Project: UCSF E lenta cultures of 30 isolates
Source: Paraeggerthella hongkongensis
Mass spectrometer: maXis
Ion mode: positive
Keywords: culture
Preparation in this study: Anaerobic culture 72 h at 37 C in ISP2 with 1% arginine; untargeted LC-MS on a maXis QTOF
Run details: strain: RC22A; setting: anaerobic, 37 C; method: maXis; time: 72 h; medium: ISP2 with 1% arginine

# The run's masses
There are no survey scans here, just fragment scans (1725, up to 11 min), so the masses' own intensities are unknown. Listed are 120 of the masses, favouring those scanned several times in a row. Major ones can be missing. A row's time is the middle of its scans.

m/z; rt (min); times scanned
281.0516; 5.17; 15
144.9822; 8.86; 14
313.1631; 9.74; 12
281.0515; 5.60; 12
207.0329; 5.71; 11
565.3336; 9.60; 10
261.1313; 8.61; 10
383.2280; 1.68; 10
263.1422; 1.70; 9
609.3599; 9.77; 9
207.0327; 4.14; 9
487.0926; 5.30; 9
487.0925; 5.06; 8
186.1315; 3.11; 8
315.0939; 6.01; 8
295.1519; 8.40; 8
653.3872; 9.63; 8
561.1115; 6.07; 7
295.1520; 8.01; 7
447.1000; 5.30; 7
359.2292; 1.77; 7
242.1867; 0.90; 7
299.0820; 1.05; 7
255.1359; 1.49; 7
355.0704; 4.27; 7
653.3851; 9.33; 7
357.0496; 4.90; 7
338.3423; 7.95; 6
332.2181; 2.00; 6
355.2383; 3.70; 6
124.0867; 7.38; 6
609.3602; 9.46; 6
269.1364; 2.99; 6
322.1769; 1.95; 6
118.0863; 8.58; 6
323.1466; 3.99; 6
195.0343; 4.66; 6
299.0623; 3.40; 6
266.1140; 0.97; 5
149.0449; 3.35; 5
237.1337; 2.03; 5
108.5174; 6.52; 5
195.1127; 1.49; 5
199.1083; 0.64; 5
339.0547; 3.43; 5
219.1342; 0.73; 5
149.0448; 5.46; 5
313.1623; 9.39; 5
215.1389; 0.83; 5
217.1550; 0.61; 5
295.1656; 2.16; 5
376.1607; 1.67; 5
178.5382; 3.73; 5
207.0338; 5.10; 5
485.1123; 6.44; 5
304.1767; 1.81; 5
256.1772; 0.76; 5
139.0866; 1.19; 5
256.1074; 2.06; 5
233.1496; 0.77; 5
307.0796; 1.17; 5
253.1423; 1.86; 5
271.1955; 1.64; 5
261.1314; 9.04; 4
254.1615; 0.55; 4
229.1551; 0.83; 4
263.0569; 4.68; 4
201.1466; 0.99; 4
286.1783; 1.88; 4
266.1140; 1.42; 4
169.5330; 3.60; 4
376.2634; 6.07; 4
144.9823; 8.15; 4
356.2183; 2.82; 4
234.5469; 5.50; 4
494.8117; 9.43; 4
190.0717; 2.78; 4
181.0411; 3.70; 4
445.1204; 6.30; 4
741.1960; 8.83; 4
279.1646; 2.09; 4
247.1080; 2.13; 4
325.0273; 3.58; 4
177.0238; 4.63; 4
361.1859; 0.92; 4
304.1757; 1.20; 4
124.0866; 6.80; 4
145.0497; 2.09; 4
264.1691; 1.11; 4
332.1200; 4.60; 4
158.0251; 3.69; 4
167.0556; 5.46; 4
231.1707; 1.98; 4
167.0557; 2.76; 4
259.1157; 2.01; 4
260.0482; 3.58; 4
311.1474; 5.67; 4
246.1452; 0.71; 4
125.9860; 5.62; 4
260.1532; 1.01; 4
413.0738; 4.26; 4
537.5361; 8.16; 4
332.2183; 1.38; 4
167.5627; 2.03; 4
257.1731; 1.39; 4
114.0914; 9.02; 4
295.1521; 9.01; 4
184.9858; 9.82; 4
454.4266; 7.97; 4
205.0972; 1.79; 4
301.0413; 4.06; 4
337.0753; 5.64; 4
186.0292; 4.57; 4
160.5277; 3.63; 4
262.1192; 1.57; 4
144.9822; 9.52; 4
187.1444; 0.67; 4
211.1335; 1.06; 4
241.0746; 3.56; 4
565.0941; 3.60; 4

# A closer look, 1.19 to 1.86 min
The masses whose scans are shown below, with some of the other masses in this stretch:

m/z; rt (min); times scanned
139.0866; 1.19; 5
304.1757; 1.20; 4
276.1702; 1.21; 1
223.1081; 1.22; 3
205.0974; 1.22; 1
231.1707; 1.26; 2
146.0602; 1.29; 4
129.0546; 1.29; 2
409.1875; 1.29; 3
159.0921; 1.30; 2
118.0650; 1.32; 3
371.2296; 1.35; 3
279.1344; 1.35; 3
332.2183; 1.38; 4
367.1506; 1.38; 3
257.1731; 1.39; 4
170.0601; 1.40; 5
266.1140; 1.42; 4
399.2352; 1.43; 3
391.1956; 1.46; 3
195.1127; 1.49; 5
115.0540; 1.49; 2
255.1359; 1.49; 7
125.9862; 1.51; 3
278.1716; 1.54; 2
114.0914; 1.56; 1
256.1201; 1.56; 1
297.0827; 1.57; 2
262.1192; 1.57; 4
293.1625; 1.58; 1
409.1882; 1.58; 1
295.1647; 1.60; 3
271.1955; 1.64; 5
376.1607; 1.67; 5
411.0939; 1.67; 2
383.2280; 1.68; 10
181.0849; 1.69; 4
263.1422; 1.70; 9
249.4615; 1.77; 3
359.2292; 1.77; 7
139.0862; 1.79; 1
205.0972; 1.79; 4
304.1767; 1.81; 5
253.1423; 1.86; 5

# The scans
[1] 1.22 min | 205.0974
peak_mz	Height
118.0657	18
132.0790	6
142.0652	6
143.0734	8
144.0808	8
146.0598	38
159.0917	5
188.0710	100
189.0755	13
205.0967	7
C11H12N2O2, seen as [M+H]+. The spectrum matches Tryptophan, NC(Cc1c[nH]c2ccccc12)C(=O)O (MSI level 2). Alternative with the same formula: O=C(O)CNCc1c[nH]c2ccccc12.
Peak formulas, by exact mass: 118.0657 C8H8N+ (loss of C3H5NO2); 142.0652 C10H8N+ (loss of CH5NO2); 144.0808 C10H10N+ (loss of CH3NO2); 146.0598 C9H8NO+ (loss of C2H5NO); 159.0917 C10H11N2+ (loss of CH2O2); 188.0710 C11H10NO2+ (loss of NH3); 205.0967 C11H13N2O2+ (precursor)

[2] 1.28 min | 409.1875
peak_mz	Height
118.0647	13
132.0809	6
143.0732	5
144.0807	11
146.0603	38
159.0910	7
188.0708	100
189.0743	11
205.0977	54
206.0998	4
Appears at about the same time as scan 1, and together they fit one molecule, C11H12N2O2, as [M+H]+ there and [2M+H]+ here. The ion is then C22H25N4O4+.
Peak formulas, by exact mass: 118.0647 C8H8N+; 132.0809 C9H10N+; 144.0807 C10H10N+; 146.0603 C9H8NO+; 159.0910 C10H11N2+; 188.0708 C11H10NO2+; 205.0977 C11H13N2O2+

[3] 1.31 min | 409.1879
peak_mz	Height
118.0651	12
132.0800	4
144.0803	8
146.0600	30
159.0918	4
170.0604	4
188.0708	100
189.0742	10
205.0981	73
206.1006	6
Elutes with scan 1, and the two masses fit one molecule, C11H12N2O2, as [M+H]+ there and [2M+H]+ here. That would make the ion C22H25N4O4+.
Peak formulas, by exact mass: 118.0651 C8H8N+; 132.0800 C9H10N+; 144.0803 C10H10N+; 146.0600 C9H8NO+; 159.0918 C10H11N2+; 170.0604 C11H8NO+; 188.0708 C11H10NO2+; 205.0981 C11H13N2O2+

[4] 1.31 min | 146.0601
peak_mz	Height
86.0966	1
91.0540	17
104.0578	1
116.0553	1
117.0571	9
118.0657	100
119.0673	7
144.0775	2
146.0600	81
Ion formula C9H8NO+; adduct and structure open. (p = 1.00).
Peak formulas, by exact mass: 91.0540 C7H7+ (loss of C2HNO); 118.0657 C8H8N+ (loss of CO); 146.0600 C9H8NO+ (precursor)

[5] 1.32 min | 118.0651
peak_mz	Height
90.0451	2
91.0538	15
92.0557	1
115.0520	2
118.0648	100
Ion formula C8H8N+; adduct and structure open. (p = 0.99).
Peak formulas, by exact mass: 91.0538 C7H7+ (loss of HCN); 118.0648 C8H8N+ (precursor)

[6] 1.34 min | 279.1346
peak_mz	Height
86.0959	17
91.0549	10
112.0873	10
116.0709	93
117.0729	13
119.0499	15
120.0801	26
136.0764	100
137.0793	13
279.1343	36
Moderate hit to tyrosyl-proline, NC(Cc1ccc(O)cc1)C(=O)N1CCCC1C(=O)O; C14H18N2O4 as [M+H]+. The formula is firmer than the structure.
Peak formulas, by exact mass: 86.0959 C5H12N+ (loss of C9H7NO4); 91.0549 C7H7+ (loss of C7H12N2O4); 116.0709 C5H10NO2+ (loss of C9H9NO2); 119.0499 C8H7O+ (loss of C6H12N2O3); 120.0801 C8H10N+ (loss of C6H9NO4); 136.0764 C8H10NO+ (loss of C6H9NO3); 279.1343 C14H19N2O4+ (precursor)

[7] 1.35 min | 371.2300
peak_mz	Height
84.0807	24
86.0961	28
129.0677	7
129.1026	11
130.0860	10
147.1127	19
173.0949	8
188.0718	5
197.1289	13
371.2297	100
Ion formula C17H31N4O5+; adduct and structure open. (p = 1.00). Likely class: Polypeptides.
Chance of each structure: Pyroglutamylisoleucyllysine, CCC(C)C(NC(=O)C1CCC(=O)N1)C(=O)NC(CCCCN)C(=O)O as [M+H]+ 0.20; PyroGlu-Leu-Lys, CC(C)CC(NC(=O)C1CCC(=O)N1)C(=O)NC(CCCCN)C(=O)O as [M+H]+ 0.07; glutamylisoleucyllysine, CCC(C)C(NC(=O)C(N)CCC(=O)O)C(=O)NC(CCCCN)C(=O)O as [M+H-H2O]+ 0.04; glutamylleucyllysine, CC(C)CC(NC(=O)C(N)CCC(=O)O)C(=O)NC(CCCCN)C(=O)O as [M+H-H2O]+ 0.04; none of these 0.65
Peak formulas, by exact mass: 84.0807 C5H10N+; 86.0961 C5H12N+; 129.1026 C6H13N2O+; 130.0860 C6H12NO2+; 147.1127 C6H15N2O2+; 173.0949 C10H11N3+•; 188.0718 C11H10NO2+; 197.1289 C10H17N2O2+ (loss of C7H14N2O3); 371.2297 C17H31N4O5+ (precursor)

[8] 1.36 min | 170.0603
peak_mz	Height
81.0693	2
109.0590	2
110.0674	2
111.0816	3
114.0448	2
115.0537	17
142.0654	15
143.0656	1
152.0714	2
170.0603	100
Likely formula C11H7NO ([M+H]+, ion C11H8NO+). (p = 0.93).
Chance of each structure: Indoleacrylic acid, O=C(O)C=Cc1c[nH]c2ccccc12 as [M+H-H2O]+ 0.07; furoquinoline, c1cnc2c(c1)ccc1occc12 as [M+H]+ 0.05; none of these 0.88
Peak formulas, by exact mass: 115.0537 C9H7+ (loss of C2HNO); 142.0654 C10H8N+ (loss of CO); 170.0603 C11H8NO+ (precursor)

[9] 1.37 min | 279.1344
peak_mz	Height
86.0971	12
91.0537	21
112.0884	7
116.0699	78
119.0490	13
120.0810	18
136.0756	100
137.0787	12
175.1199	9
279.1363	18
C14H18N2O4, [M+H]+: tyrosyl-proline or an isomer (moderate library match). NC(Cc1ccc(O)cc1)C(=O)N1CCCC1C(=O)O.
Peak formulas, by exact mass: 86.0971 C5H12N+ (loss of C9H7NO4); 91.0537 C7H7+ (loss of C7H12N2O4); 116.0699 C5H10NO2+ (loss of C9H9NO2); 119.0490 C8H7O+ (loss of C6H12N2O3); 120.0810 C8H10N+ (loss of C6H9NO4); 136.0756 C8H10NO+ (loss of C6H9NO3); 279.1363 C14H19N2O4+ (precursor)

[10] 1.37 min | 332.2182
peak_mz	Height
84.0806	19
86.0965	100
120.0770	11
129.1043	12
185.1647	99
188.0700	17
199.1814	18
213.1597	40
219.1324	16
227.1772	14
Likely formula C15H29N3O5 ([M+H]+, ion C15H30N3O5+). (p = 0.95).
Chance of each structure for C15H29N3O5 [M+H]+: Ile-Val-Thr, CCC(C)C(N)C(=O)NC(C(=O)NC(C(=O)O)C(C)O)C(C)C 0.26; Leu-Val-Thr, CC(C)CC(N)C(=O)NC(C(=O)NC(C(=O)O)C(C)O)C(C)C 0.21; none of these 0.53
Peak formulas, by exact mass: 84.0806 C5H10N+; 86.0965 C5H12N+; 120.0770 C3H10N3O2+; 185.1647 C10H21N2O+ (loss of C5H9NO4); 199.1814 C11H23N2O+ (loss of C4H7NO4); 213.1597 C11H21N2O2+ (loss of C4H9NO3); 227.1772 C12H23N2O2+ (loss of C3H7NO3)

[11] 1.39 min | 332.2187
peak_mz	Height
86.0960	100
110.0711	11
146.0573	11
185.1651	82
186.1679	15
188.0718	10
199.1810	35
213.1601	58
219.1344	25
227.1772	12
Likely formula C15H29N3O5 ([M+H]+, ion C15H30N3O5+). (p = 0.96).
Chance of each structure for C15H29N3O5 [M+H]+: Ile-Val-Thr, CCC(C)C(N)C(=O)NC(C(=O)NC(C(=O)O)C(C)O)C(C)C 0.26; Leu-Val-Thr, CC(C)CC(N)C(=O)NC(C(=O)NC(C(=O)O)C(C)O)C(C)C 0.21; none of these 0.53
Peak formulas, by exact mass: 86.0960 C5H12N+; 110.0711 C5H8N3+; 185.1651 C10H21N2O+ (loss of C5H9NO4); 199.1810 C11H23N2O+ (loss of C4H7NO4); 213.1601 C11H21N2O2+ (loss of C4H9NO3); 219.1344 C9H19N2O4+ (loss of C6H11NO); 227.1772 C12H23N2O2+ (loss of C3H7NO3)

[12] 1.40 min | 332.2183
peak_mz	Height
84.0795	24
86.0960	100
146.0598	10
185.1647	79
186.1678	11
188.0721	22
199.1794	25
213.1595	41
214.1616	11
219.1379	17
Likely formula C15H29N3O5 ([M+H]+, ion C15H30N3O5+). (p = 0.97).
Peak formulas, by exact mass: 86.0960 C5H12N+; 146.0598 C9H8NO+; 185.1647 C10H21N2O+ (loss of C5H9NO4); 213.1595 C11H21N2O2+ (loss of C4H9NO3); 219.1379 C14H19O2+

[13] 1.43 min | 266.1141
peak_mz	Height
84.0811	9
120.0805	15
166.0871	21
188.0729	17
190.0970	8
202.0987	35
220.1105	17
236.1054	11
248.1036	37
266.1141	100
Likely formula C12H15N3O4 ([M+H]+, ion C12H16N3O4+). (p = 0.84).
Peak formulas, by exact mass: 84.0811 C5H10N+ (loss of C7H6N2O4); 120.0805 C8H10N+ (loss of C4H6N2O4); 166.0871 C9H12NO2+ (loss of C3H4N2O2); 190.0970 C10H12N3O+ (loss of C2H4O3); 202.0987 C11H12N3O+ (loss of CH2O2 + H2O); 248.1036 C12H14N3O3+ (loss of H2O); 266.1141 C12H16N3O4+ (precursor)

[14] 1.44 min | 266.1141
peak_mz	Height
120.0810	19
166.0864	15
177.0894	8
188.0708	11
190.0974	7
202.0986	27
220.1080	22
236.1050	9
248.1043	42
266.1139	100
Likely formula C12H15N3O4 ([M+H]+, ion C12H16N3O4+). (p = 0.85).
Peak formulas, by exact mass: 120.0810 C8H10N+ (loss of C4H6N2O4); 166.0864 C9H12NO2+ (loss of C3H4N2O2); 177.0894 C9H11N3O+•; 188.0708 C11H10NO2+ (loss of CH6N2O2); 190.0974 C10H12N3O+ (loss of C2H4O3); 202.0986 C11H12N3O+ (loss of CH2O2 + H2O); 220.1080 C11H14N3O2+ (loss of CH2O2); 248.1043 C12H14N3O3+ (loss of H2O); 266.1139 C12H16N3O4+ (precursor)

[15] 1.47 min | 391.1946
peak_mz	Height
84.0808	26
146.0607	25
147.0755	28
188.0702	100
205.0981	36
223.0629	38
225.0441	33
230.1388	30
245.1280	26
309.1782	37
Low-mass fragments fit 84.0808 C5H10N+. No formula scored well. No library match.

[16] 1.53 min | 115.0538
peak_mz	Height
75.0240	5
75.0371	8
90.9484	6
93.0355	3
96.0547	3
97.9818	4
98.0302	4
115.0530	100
Best ion formula, uncertain: C9H7+. A better scan would help confirm this.

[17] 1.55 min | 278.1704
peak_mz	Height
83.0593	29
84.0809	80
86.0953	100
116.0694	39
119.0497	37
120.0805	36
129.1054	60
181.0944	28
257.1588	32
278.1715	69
Low-mass fragments fit 84.0809 C5H10N+. No formula scored well. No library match.

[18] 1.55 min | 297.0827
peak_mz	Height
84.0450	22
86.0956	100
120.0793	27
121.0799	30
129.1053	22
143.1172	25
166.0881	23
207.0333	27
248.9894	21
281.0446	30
Low-mass fragments fit 86.0956 C5H12N+, 84.0450 C4H6NO+. No formula scored well. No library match.

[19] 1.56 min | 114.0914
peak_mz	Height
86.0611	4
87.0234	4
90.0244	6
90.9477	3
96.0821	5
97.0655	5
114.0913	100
Likely formula C6H11NO ([M+H]+, ion C6H12NO+).

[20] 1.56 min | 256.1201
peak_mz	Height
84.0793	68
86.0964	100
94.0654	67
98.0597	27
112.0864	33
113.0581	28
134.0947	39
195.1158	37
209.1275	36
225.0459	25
Best ion formula, uncertain: C12H18NO5+. A better scan would help confirm this. Much of the strong signal is not assigned to this ion.

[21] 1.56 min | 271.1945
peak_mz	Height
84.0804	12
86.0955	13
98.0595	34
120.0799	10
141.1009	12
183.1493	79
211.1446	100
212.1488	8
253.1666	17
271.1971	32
Low-mass fragments fit 84.0804 C5H10N+. No formula scored well. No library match.

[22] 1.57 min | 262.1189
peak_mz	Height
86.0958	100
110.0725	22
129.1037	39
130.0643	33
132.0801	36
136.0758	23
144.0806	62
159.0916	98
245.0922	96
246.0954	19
[M+H]+ of C13H15N3O3; probably Trp-gly, NC(Cc1c[nH]c2ccccc12)C(=O)NCC(=O)O or a near isomer. (p = 0.75).
Chance of each structure for C13H15N3O3 [M+H]+: Trp-gly, NC(Cc1c[nH]c2ccccc12)C(=O)NCC(=O)O 0.43; Glycyl-tryptophan, NCC(=O)NC(Cc1c[nH]c2ccccc12)C(=O)O 0.22; none of these 0.35
Peak formulas, by exact mass: 86.0958 C5H12N+ (loss of C8H4N2O3); 132.0801 C9H10N+ (loss of C4H6N2O3); 136.0758 C8H10NO+ (loss of C5H6N2O2); 144.0806 C10H10N+ (loss of C3H6N2O3); 159.0916 C10H11N2+ (loss of C3H5NO3); 245.0922 C13H13N2O3+ (loss of NH3)

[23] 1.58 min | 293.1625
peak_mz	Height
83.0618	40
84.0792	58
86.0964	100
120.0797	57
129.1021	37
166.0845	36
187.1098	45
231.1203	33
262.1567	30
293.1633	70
Low-mass fragments fit 86.0964 C5H12N+. No formula scored well. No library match.

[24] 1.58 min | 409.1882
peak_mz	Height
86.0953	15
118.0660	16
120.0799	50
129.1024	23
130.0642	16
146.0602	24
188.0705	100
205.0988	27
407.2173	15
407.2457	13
Likely formula C22H24N4O4 ([M+H]+, ion C22H25N4O4+). (p = 0.91).
Chance of each structure for C22H24N4O4 [M+H]+: NC(Cc1ccccc1)C(=O)NCC(=O)NC(Cc1c[nH]c2ccccc12)C(=O)O 0.38; NCC(=O)NC(Cc1ccccc1)C(=O)NC(Cc1c[nH]c2ccccc12)C(=O)O 0.17; none of these 0.45
Peak formulas, by exact mass: 118.0660 C8H8N+; 129.1024 C6H13N2O+; 146.0602 C9H8NO+; 188.0705 C11H10NO2+; 205.0988 C11H13N2O2+

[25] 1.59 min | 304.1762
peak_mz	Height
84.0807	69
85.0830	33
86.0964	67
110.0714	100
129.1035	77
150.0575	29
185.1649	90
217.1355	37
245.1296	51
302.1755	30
Best ion formula, uncertain: C15H22N5O2+. A better scan would help confirm this.

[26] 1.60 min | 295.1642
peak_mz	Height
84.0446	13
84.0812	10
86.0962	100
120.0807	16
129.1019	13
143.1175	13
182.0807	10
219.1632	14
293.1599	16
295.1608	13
Likely formula C15H22N2O4 ([M+H]+, ion C15H23N2O4+). A better scan would help confirm this. (p = 0.77).
Chance of each structure for C15H22N2O4 [M+H]+: H-Leu-Tyr-OH, CC(C)CC(N)C(=O)NC(Cc1ccc(O)cc1)C(=O)O 0.12; Ile-Tyr, CCC(C)C(N)C(=O)NC(Cc1ccc(O)cc1)C(=O)O 0.04; none of these 0.84
Peak formulas, by exact mass: 84.0446 C4H6NO+; 84.0812 C5H10N+; 86.0962 C5H12N+; 120.0807 C8H10N+ (loss of C7H13NO4); 129.1019 C6H13N2O+ (loss of C9H10O3); 143.1175 C7H15N2O+ (loss of C8H8O3); 182.0807 C9H12NO3+ (loss of C6H11NO); 219.1632 C14H21NO+•

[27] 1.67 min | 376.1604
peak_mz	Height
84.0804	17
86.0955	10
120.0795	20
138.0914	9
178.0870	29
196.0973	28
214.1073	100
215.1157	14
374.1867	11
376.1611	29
Best ion formula, uncertain: C16H26NO9+. (p = 0.59).
Peak formulas, by exact mass: 84.0804 C5H10N+; 138.0914 C8H12NO+; 178.0870 C10H12NO2+ (loss of C6H14O7); 196.0973 C10H14NO3+ (loss of C6H12O6); 214.1073 C10H16NO4+ (loss of C6H10O5); 376.1611 C16H26NO9+ (precursor)

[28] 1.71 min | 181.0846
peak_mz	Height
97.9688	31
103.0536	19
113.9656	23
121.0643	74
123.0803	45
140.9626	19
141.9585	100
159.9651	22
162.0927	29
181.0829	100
Losses from the precursor: C2H4O2 to 121.0643. No formula scored well. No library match.

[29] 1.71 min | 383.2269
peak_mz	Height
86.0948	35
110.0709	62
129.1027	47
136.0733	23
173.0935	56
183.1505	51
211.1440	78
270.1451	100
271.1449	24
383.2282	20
Best ion formula, uncertain: C18H31N4O5+. A better scan would help confirm this. (p = 0.67).
Peak formulas, by exact mass: 110.0709 C5H8N3+; 129.1027 C6H13N2O+; 173.0935 C7H13N2O3+; 183.1505 C10H19N2O+; 211.1440 C11H19N2O2+ (loss of C7H12N2O3); 270.1451 C12H20N3O4+ (loss of C6H11NO); 271.1449 C16H19N2O2+; 383.2282 C18H31N4O5+ (precursor)

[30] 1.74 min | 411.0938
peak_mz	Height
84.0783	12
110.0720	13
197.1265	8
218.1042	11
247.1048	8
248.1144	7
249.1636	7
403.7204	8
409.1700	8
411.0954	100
Best ion formula, uncertain: C20H15F3N2NaO3+. This ion alone may not settle the call.

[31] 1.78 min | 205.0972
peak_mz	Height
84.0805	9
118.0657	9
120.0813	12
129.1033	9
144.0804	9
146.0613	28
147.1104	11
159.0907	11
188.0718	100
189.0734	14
Likely formula C11H12N2O2 ([M+H]+, ion C11H13N2O2+). (p = 0.98).
Chance of each structure for C11H12N2O2 [M+H]+: 2-(1H-indol-3-ylmethylamino)acetic acid, O=C(O)CNCc1c[nH]c2ccccc12 0.22; Tryptophan, NC(Cc1c[nH]c2ccccc12)C(=O)O 0.11; none of these 0.67
Peak formulas, by exact mass: 84.0805 C5H10N+ (loss of C6H3NO2); 118.0657 C8H8N+ (loss of C3H5NO2); 120.0813 C8H10N+ (loss of C3H3NO2); 144.0804 C10H10N+ (loss of CH3NO2); 146.0613 C9H8NO+ (loss of C2H5NO); 188.0718 C11H10NO2+ (loss of NH3)

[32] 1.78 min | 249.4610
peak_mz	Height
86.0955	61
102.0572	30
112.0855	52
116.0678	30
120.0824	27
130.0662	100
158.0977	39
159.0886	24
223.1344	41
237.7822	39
No formula scored well. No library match.

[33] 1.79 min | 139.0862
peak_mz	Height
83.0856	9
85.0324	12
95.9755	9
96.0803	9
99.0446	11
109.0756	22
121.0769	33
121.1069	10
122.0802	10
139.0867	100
Ion formula C7H11N2O+; adduct and structure open. A better scan would help confirm this.

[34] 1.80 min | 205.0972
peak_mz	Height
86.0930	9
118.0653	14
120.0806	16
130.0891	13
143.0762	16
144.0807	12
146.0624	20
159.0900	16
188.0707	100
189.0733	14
Likely formula C11H12N2O2 ([M+H]+, ion C11H13N2O2+). (p = 0.93). Likely class: Carboxylic acids and derivatives.
Chance of each structure for C11H12N2O2 [M+H]+: Tryptophan, NC(Cc1c[nH]c2ccccc12)C(=O)O 0.26; 2-(1H-indol-3-ylmethylamino)acetic acid, O=C(O)CNCc1c[nH]c2ccccc12 0.06; none of these 0.68
Peak formulas, by exact mass: 118.0653 C8H8N+ (loss of C3H5NO2); 120.0806 C8H10N+ (loss of C3H3NO2); 144.0807 C10H10N+ (loss of CH3NO2); 188.0707 C11H10NO2+ (loss of NH3)

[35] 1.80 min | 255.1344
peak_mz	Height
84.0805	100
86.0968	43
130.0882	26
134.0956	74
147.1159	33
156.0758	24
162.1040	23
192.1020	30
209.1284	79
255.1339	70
Likely formula C12H18N2O4 ([M+H]+, ion C12H19N2O4+).

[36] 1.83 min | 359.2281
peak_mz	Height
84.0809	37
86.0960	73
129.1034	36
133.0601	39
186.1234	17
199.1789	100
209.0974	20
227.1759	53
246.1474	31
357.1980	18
Likely formula C16H30N4O5 ([M+H]+, ion C16H31N4O5+). (p = 0.89). Likely class: Polypeptides. A better scan would help confirm this.
Chance of each structure for C16H30N4O5 [M+H]+: Ile-Leu-Asn, CCC(C)C(N)C(=O)NC(CC(C)C)C(=O)NC(CC(N)=O)C(=O)O 0.04; Leu-Ile-Asn, CCC(C)C(NC(=O)C(N)CC(C)C)C(=O)NC(CC(N)=O)C(=O)O 0.03; Leu-Leu-Asn, CC(C)CC(N)C(=O)NC(CC(C)C)C(=O)NC(CC(N)=O)C(=O)O 0.03; none of these 0.90
Peak formulas, by exact mass: 84.0809 C5H10N+; 86.0960 C5H12N+; 129.1034 C6H13N2O+; 133.0601 C4H9N2O3+; 186.1234 C8H16N3O2+ (loss of C8H15NO3); 227.1759 C12H23N2O2+ (loss of C4H8N2O3)

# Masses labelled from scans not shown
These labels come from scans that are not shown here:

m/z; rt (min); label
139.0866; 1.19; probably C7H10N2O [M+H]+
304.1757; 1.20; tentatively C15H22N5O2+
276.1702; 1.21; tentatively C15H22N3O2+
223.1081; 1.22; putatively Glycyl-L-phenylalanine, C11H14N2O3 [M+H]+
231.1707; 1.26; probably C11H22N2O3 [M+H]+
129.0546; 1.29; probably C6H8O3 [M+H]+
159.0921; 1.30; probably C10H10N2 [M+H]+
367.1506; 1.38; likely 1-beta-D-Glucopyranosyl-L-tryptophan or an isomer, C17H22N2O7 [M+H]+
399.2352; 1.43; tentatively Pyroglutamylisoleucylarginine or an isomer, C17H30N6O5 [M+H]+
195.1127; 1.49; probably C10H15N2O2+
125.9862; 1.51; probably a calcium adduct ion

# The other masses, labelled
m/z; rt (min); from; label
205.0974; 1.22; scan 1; putatively Tryptophan or an isomer, C11H12N2O2 [M+H]+
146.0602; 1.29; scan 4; C9H8NO+
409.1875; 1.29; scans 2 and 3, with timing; probably [2M+H]+ of the molecule that gives 205.0974 (putatively Tryptophan or an isomer)
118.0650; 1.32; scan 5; C8H8N+
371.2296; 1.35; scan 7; C17H31N4O5+
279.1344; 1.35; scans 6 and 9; tentatively tyrosyl-proline or an isomer, C14H18N2O4 [M+H]+
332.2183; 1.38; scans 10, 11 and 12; probably C15H29N3O5 [M+H]+
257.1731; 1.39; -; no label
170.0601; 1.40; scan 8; probably C11H7NO [M+H]+
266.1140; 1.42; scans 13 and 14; probably C12H15N3O4 [M+H]+
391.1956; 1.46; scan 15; no label
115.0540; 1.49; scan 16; tentatively C9H7+
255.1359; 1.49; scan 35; probably C12H18N2O4 [M+H]+
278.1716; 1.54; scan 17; no label
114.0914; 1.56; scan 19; probably C6H11NO [M+H]+
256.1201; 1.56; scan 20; tentatively C12H18NO5+ (the spectrum may be mixed)
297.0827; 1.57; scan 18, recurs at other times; no label (perhaps background, or a peak's tail)
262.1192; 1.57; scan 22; likely Trp-gly or an isomer, C13H15N3O3 [M+H]+
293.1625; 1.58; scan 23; no label
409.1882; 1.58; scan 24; probably C22H24N4O4 [M+H]+
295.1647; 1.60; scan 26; probably C15H22N2O4 [M+H]+
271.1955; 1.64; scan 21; no label
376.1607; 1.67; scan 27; tentatively C16H26NO9+
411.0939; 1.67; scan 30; tentatively C20H15F3N2NaO3+
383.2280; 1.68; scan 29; tentatively C18H31N4O5+
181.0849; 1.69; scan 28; no label
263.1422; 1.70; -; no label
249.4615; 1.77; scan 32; no label
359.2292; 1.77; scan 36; probably C16H30N4O5 [M+H]+
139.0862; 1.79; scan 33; probably C7H11N2O+
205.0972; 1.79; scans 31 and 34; probably C11H12N2O2 [M+H]+
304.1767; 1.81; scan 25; tentatively C15H22N5O2+
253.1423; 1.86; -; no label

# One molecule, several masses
- At 1.22 min, 2 masses probably come from one molecule, putatively Tryptophan or an isomer (C11H12N2O2): 205.0974 [M+H]+ and 409.1875 [2M+H]+.